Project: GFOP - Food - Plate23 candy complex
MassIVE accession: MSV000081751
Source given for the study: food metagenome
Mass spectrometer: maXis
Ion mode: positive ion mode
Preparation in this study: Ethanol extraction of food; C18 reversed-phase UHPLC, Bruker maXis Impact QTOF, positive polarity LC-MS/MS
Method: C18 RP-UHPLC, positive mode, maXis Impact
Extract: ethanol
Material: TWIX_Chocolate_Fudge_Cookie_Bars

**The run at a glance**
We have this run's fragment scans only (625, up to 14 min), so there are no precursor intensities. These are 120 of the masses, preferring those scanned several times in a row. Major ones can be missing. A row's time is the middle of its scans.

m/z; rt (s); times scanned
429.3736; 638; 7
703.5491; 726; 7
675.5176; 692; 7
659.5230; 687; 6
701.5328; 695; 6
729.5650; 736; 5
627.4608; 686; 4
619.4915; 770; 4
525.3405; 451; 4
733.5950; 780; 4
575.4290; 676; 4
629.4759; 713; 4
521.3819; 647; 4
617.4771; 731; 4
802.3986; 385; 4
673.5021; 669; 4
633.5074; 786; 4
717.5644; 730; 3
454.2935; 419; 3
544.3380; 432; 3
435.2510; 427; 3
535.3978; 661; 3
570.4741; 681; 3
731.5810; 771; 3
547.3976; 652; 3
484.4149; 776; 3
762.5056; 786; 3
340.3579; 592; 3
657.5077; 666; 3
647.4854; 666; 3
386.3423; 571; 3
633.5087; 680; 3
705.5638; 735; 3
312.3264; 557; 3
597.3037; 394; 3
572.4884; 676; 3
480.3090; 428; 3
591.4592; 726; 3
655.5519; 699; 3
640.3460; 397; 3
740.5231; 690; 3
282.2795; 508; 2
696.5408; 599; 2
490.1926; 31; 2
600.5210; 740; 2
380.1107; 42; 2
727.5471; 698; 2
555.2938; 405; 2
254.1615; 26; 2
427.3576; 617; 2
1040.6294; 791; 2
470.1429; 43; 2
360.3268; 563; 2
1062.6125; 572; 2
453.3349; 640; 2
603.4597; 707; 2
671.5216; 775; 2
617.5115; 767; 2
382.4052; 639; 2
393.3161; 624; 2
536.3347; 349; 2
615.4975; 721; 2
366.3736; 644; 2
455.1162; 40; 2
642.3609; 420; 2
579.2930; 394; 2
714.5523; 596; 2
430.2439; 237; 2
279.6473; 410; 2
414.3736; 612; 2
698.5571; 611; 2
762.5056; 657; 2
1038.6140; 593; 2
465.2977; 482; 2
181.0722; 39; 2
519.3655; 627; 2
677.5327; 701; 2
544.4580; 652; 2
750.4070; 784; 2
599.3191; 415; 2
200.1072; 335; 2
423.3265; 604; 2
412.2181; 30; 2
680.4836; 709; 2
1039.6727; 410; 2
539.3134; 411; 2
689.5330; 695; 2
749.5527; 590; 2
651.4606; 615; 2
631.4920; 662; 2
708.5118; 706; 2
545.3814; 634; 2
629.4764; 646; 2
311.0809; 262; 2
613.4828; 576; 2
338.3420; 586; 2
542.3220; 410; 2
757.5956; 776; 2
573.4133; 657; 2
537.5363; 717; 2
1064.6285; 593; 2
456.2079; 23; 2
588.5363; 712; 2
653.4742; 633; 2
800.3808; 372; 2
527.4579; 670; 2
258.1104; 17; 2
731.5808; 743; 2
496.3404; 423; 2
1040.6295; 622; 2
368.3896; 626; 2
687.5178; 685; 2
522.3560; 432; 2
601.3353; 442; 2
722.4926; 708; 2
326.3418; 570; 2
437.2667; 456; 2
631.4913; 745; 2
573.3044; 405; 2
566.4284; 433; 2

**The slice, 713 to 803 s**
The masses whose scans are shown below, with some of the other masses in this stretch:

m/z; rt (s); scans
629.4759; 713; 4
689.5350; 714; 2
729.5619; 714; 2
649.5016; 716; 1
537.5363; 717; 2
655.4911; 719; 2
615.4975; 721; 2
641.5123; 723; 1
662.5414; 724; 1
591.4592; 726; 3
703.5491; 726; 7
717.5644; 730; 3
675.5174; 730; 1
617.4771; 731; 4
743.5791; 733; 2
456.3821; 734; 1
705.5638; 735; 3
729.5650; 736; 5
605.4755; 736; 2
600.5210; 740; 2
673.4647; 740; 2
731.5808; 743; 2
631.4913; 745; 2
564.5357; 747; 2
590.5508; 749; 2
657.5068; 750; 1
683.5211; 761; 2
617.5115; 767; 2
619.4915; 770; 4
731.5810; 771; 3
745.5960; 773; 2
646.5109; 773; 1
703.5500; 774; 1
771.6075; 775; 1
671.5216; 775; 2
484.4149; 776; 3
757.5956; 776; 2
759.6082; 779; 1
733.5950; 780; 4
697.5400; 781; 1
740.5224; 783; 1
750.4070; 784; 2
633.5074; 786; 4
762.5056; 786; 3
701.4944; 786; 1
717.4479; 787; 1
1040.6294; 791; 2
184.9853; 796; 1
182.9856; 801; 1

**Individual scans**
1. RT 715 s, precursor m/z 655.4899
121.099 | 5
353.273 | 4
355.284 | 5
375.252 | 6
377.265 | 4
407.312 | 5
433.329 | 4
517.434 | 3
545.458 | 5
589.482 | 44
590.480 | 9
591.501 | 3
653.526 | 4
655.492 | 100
Tentative formulas, best first: C36H67N2O8+ 0.19.

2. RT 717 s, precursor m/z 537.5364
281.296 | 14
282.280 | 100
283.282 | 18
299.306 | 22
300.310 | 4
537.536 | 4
[M+H]+ of C34H68N2O2; a weak lead is N-[2-(hexadecanoylamino)ethyl]hexadecanamide, CCCCCCCCCCCCCCCC(=O)NCCNC(=O)CCCCCCCCCCCCCCC or something close to it. Confidence 0.68. Likely class: Fatty Acyls.
Annotated peaks:
- 537.536 C34H69N2O2+ precursor
- 299.306 C18H39N2O+
- 282.280 C18H36NO+
- 281.296 C18H37N2+

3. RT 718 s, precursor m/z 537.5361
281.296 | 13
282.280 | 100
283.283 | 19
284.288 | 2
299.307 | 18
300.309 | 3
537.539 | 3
[M+H]+ of C34H68N2O2; a weak lead is N-[2-(hexadecanoylamino)ethyl]hexadecanamide, CCCCCCCCCCCCCCCC(=O)NCCNC(=O)CCCCCCCCCCCCCCC or something close to it. Confidence 0.68. Likely class: Fatty Acyls.
Annotated peaks:
- 537.539 C34H69N2O2+ precursor
- 299.307 C18H39N2O+
- 282.280 C18H36NO+
- 281.296 C18H37N2+

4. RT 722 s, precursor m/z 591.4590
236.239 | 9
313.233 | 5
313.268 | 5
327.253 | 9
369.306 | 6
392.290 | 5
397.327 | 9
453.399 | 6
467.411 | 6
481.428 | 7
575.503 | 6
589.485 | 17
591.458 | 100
Composition C34H64NaO6+; not identified further.

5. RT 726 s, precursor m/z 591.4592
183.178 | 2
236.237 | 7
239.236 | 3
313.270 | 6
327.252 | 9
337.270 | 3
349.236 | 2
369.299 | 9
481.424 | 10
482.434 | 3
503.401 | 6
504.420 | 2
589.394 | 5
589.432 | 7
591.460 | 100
Composition C34H64NaO6+; not identified further. This scan alone may not settle the call.

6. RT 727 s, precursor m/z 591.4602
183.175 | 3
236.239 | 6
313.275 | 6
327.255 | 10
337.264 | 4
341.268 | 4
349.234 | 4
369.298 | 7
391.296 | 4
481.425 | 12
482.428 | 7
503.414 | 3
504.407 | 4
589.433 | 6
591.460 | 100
Composition C34H64NaO6+; not identified further. This scan alone may not settle the call.

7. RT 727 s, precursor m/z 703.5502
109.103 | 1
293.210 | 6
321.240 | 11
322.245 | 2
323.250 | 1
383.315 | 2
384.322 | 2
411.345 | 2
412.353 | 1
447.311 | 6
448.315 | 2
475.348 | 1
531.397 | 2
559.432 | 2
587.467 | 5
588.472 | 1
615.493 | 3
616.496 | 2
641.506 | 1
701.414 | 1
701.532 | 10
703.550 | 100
Ion formula probably C41H76NaO7+.

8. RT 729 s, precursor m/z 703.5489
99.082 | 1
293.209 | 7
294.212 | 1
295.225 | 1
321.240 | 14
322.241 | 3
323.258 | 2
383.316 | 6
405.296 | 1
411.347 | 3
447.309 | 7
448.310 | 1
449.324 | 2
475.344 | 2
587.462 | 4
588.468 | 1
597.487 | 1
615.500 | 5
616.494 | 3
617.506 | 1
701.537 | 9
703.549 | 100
Ion formula probably C41H76NaO7+.
Annotated peaks:
- 703.549 C41H76NaO7+ precursor
- 597.487 C37H66NaO4+ loss of C4H10O3
- 449.324 C25H46NaO5+
- 447.309 C25H44NaO5+
- 383.316 C23H43O4+
- 323.258 C18H36NaO3+
- 321.240 C18H34NaO3+
- 295.225 C16H32NaO3+
- 293.209 C16H30NaO3+

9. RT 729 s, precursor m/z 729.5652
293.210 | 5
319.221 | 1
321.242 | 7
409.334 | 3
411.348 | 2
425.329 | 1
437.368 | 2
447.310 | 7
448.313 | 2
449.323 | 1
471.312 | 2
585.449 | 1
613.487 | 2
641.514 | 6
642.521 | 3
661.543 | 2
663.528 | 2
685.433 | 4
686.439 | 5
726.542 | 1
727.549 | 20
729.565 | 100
Ion formula probably C43H78NaO7+.

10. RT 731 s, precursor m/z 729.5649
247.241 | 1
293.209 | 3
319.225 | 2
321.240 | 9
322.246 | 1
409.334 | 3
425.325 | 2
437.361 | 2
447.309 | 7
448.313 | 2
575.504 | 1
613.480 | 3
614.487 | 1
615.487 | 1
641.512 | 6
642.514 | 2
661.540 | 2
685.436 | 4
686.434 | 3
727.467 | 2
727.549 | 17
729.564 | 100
Ion formula probably C43H78NaO7+.

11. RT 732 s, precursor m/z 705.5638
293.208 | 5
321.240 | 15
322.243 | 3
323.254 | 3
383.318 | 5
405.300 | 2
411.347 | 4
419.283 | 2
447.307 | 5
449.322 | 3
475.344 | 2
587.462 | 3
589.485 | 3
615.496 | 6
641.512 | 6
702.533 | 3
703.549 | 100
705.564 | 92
Tentative formulas, best first: C38H77N2O9+ 0.19.

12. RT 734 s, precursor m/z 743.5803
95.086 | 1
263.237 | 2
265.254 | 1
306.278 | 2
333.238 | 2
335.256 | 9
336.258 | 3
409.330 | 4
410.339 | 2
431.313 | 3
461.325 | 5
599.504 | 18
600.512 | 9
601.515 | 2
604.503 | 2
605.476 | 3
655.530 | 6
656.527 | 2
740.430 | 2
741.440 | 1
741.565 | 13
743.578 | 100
Low-mass fragments fit 95.086 C7H11+.

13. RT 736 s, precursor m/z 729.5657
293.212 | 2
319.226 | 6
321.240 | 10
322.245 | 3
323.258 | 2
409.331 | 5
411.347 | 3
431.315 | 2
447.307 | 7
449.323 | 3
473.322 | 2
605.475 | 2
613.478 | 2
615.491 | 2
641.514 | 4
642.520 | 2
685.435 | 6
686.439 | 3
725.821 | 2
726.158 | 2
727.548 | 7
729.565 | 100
Ion formula probably C43H78NaO7+.

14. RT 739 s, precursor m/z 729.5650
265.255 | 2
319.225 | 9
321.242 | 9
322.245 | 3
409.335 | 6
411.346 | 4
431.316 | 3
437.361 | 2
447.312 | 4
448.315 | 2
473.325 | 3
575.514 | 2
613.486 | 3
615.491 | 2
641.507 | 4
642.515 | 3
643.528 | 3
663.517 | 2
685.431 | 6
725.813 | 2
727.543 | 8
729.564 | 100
Ion formula probably C43H78NaO7+. This scan alone may not settle the call.

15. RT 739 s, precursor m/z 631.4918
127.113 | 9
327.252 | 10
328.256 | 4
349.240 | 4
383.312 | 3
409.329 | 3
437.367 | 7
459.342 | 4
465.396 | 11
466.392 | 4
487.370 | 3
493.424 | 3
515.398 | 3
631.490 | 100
Ion formula probably C37H68NaO6+.
Annotated peaks:
- 631.490 C37H68NaO6+ precursor
- 493.424 C29H58NaO4+ loss of C8H10O2
- 465.396 C29H53O4+ loss of C8H15NaO2
- 409.329 C23H46NaO4+
- 327.252 C17H36NaO4+
- 127.113 C8H15O+

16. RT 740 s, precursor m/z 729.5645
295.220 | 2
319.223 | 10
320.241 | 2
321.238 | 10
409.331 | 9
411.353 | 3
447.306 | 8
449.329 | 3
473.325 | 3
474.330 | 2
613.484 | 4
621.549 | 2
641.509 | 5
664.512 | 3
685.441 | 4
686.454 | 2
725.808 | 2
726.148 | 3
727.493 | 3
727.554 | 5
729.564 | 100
Ion formula probably C43H78NaO7+. This scan alone may not settle the call.

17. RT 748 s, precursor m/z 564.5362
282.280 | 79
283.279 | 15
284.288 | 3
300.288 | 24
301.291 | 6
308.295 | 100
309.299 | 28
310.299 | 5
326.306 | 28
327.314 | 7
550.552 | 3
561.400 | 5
Ion C36H70NO3+, likely [M+H]+ of C36H69NO3; structure open. Confidence 0.80. Likely class: Fatty Acyls.
Annotated peaks:
- 326.306 C20H40NO2+
- 308.295 C20H38NO+
- 282.280 C18H36NO+
Candidates for C36H69NO3 [M+H]+, with the chance of each:
- 10% CCCCCCCCC=CCCCCCCCC(=O)OCCNC(=O)CCCCCCCCCCCCCCC (in silico)
- 9% CCCCCCCCC=CCCCCCCCC(=O)NCCOC(=O)CCCCCCCCCCCCCCC (in silico)
- 5% N-hexadecanoyl-N-(2-hydroxyethyl)octadec-9-enamide, CCCCCCCCC=CCCCCCCCC(=O)N(CCO)C(=O)CCCCCCCCCCCCCCC
- 76% not listed

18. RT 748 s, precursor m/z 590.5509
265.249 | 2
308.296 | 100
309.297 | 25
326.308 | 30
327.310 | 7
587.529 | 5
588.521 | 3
[M+H]+ of C38H71NO3; a weak lead is 2-[(9Z)-octadecenoylamino]ethyl (9Z)-octadecenoate, CCCCCCCCC=CCCCCCCCC(=O)NCCOC(=O)CCCCCCCC=CCCCCCCCC or something close to it. Confidence 0.61. Likely class: Fatty Acyls.
Annotated peaks:
- 308.296 C20H38NO+

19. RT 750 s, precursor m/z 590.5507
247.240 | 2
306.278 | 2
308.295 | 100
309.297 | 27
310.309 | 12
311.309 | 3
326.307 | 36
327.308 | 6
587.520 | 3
[M+H]+ of C38H71NO3; a weak lead is 2-[(9Z)-octadecenoylamino]ethyl (9Z)-octadecenoate, CCCCCCCCC=CCCCCCCCC(=O)NCCOC(=O)CCCCCCCC=CCCCCCCCC or something close to it. Confidence 0.60. Likely class: Fatty Acyls.
Annotated peaks:
- 326.307 C20H40NO2+
- 308.295 C20H38NO+

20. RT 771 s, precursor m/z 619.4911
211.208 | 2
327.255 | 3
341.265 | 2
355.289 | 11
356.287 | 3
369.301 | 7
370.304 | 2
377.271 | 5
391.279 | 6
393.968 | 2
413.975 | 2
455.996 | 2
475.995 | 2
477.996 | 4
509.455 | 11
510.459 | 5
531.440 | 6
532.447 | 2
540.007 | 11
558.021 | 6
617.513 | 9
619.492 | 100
Composition C36H68NaO6+; not identified further. This scan alone may not settle the call.

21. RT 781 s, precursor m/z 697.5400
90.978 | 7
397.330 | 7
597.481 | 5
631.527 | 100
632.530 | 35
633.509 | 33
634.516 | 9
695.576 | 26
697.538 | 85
Likely inorganic or metal-containing ion. Confidence 0.65.

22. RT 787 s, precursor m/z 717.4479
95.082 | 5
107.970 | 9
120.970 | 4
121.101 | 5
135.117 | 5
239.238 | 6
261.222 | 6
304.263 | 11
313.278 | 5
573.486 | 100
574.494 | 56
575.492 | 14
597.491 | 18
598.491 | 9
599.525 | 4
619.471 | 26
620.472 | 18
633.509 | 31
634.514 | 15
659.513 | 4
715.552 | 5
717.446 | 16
Composition C39H67NaO8P+; not identified further.

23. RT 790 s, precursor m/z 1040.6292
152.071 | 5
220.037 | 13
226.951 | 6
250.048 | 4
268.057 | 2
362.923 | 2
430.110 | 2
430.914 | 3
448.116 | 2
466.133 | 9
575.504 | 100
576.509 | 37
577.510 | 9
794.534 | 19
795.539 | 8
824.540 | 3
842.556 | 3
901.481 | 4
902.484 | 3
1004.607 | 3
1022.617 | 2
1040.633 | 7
Ion C51H95NO18P+, likely [M+H]+ of C51H94NO18P; structure open. Confidence 0.81.
Annotated peaks:
- 1040.633 C51H95NO18P+ precursor
- 575.504 C37H67O4+
- 466.133 C14H29NO14P+
- 250.048 C8H13NO6P+
- 220.037 C7H11NO5P+
- 152.071 C8H10NO2+

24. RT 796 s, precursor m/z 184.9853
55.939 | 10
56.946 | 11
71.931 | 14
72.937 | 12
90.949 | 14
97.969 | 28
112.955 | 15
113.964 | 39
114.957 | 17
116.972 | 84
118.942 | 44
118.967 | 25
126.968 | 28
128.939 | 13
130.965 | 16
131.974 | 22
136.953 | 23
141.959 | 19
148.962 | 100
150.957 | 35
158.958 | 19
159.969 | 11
Likely inorganic or metal-containing ion. Confidence 0.80.

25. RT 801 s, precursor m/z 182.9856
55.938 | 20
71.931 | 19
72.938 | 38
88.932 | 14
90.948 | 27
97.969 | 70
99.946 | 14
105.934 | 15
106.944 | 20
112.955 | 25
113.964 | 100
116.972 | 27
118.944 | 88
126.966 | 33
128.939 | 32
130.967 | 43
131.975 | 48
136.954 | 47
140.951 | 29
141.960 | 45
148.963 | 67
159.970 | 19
Likely inorganic or metal-containing ion. Confidence 0.80.

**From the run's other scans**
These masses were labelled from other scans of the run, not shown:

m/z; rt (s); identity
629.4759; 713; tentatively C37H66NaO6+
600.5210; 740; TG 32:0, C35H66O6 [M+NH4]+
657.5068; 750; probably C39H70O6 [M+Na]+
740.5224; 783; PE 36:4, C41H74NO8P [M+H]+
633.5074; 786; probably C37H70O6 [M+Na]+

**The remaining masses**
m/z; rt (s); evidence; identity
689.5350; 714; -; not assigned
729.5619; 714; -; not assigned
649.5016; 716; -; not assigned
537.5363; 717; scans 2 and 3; tentatively N-[2-(hexadecanoylamino)ethyl]hexadecanamide or an isomer, C34H68N2O2 [M+H]+, usually a lab contaminant
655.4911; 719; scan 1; not assigned
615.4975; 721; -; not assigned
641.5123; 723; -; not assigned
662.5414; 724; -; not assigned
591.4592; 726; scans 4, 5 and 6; probably C34H64NaO6+
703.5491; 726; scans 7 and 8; tentatively C41H76NaO7+
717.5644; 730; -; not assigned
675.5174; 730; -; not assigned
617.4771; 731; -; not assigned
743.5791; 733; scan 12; not assigned
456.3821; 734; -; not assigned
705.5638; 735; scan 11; not assigned
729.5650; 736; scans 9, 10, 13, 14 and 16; tentatively C43H78NaO7+
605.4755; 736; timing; probably [M+Na]+ of the molecule that gives 600.5210 (TG 32:0)
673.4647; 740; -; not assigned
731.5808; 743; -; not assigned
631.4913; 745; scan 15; tentatively C37H68NaO6+
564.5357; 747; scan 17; probably C36H69NO3 [M+H]+
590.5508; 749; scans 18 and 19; tentatively 2-[(9Z)-octadecenoylamino]ethyl (9Z)-octadecenoate or an isomer, C38H71NO3 [M+H]+
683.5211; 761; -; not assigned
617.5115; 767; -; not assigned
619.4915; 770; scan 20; probably C36H68NaO6+
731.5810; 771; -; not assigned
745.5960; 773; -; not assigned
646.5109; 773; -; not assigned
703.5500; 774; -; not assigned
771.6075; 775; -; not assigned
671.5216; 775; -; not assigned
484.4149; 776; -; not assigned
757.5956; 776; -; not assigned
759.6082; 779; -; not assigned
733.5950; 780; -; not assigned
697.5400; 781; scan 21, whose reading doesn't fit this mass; not assigned
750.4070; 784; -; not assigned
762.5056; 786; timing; probably [M+Na]+ of the molecule that gives 740.5224 (PE 36:4)
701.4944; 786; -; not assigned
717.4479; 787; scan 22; probably C39H67NaO8P+
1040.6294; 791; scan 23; probably C51H94NO18P [M+H]+
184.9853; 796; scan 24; probably an inorganic or metal-containing ion
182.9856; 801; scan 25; probably an inorganic or metal-containing ion

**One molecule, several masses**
- At 740 s, 2 masses probably come from one molecule, TG 32:0 (C35H66O6): 600.5210 [M+NH4]+ and 605.4755 [M+Na]+.
- At 783 s, 2 masses probably come from one molecule, PE 36:4 (C41H74NO8P): 740.5224 [M+H]+ and 762.5056 [M+Na]+.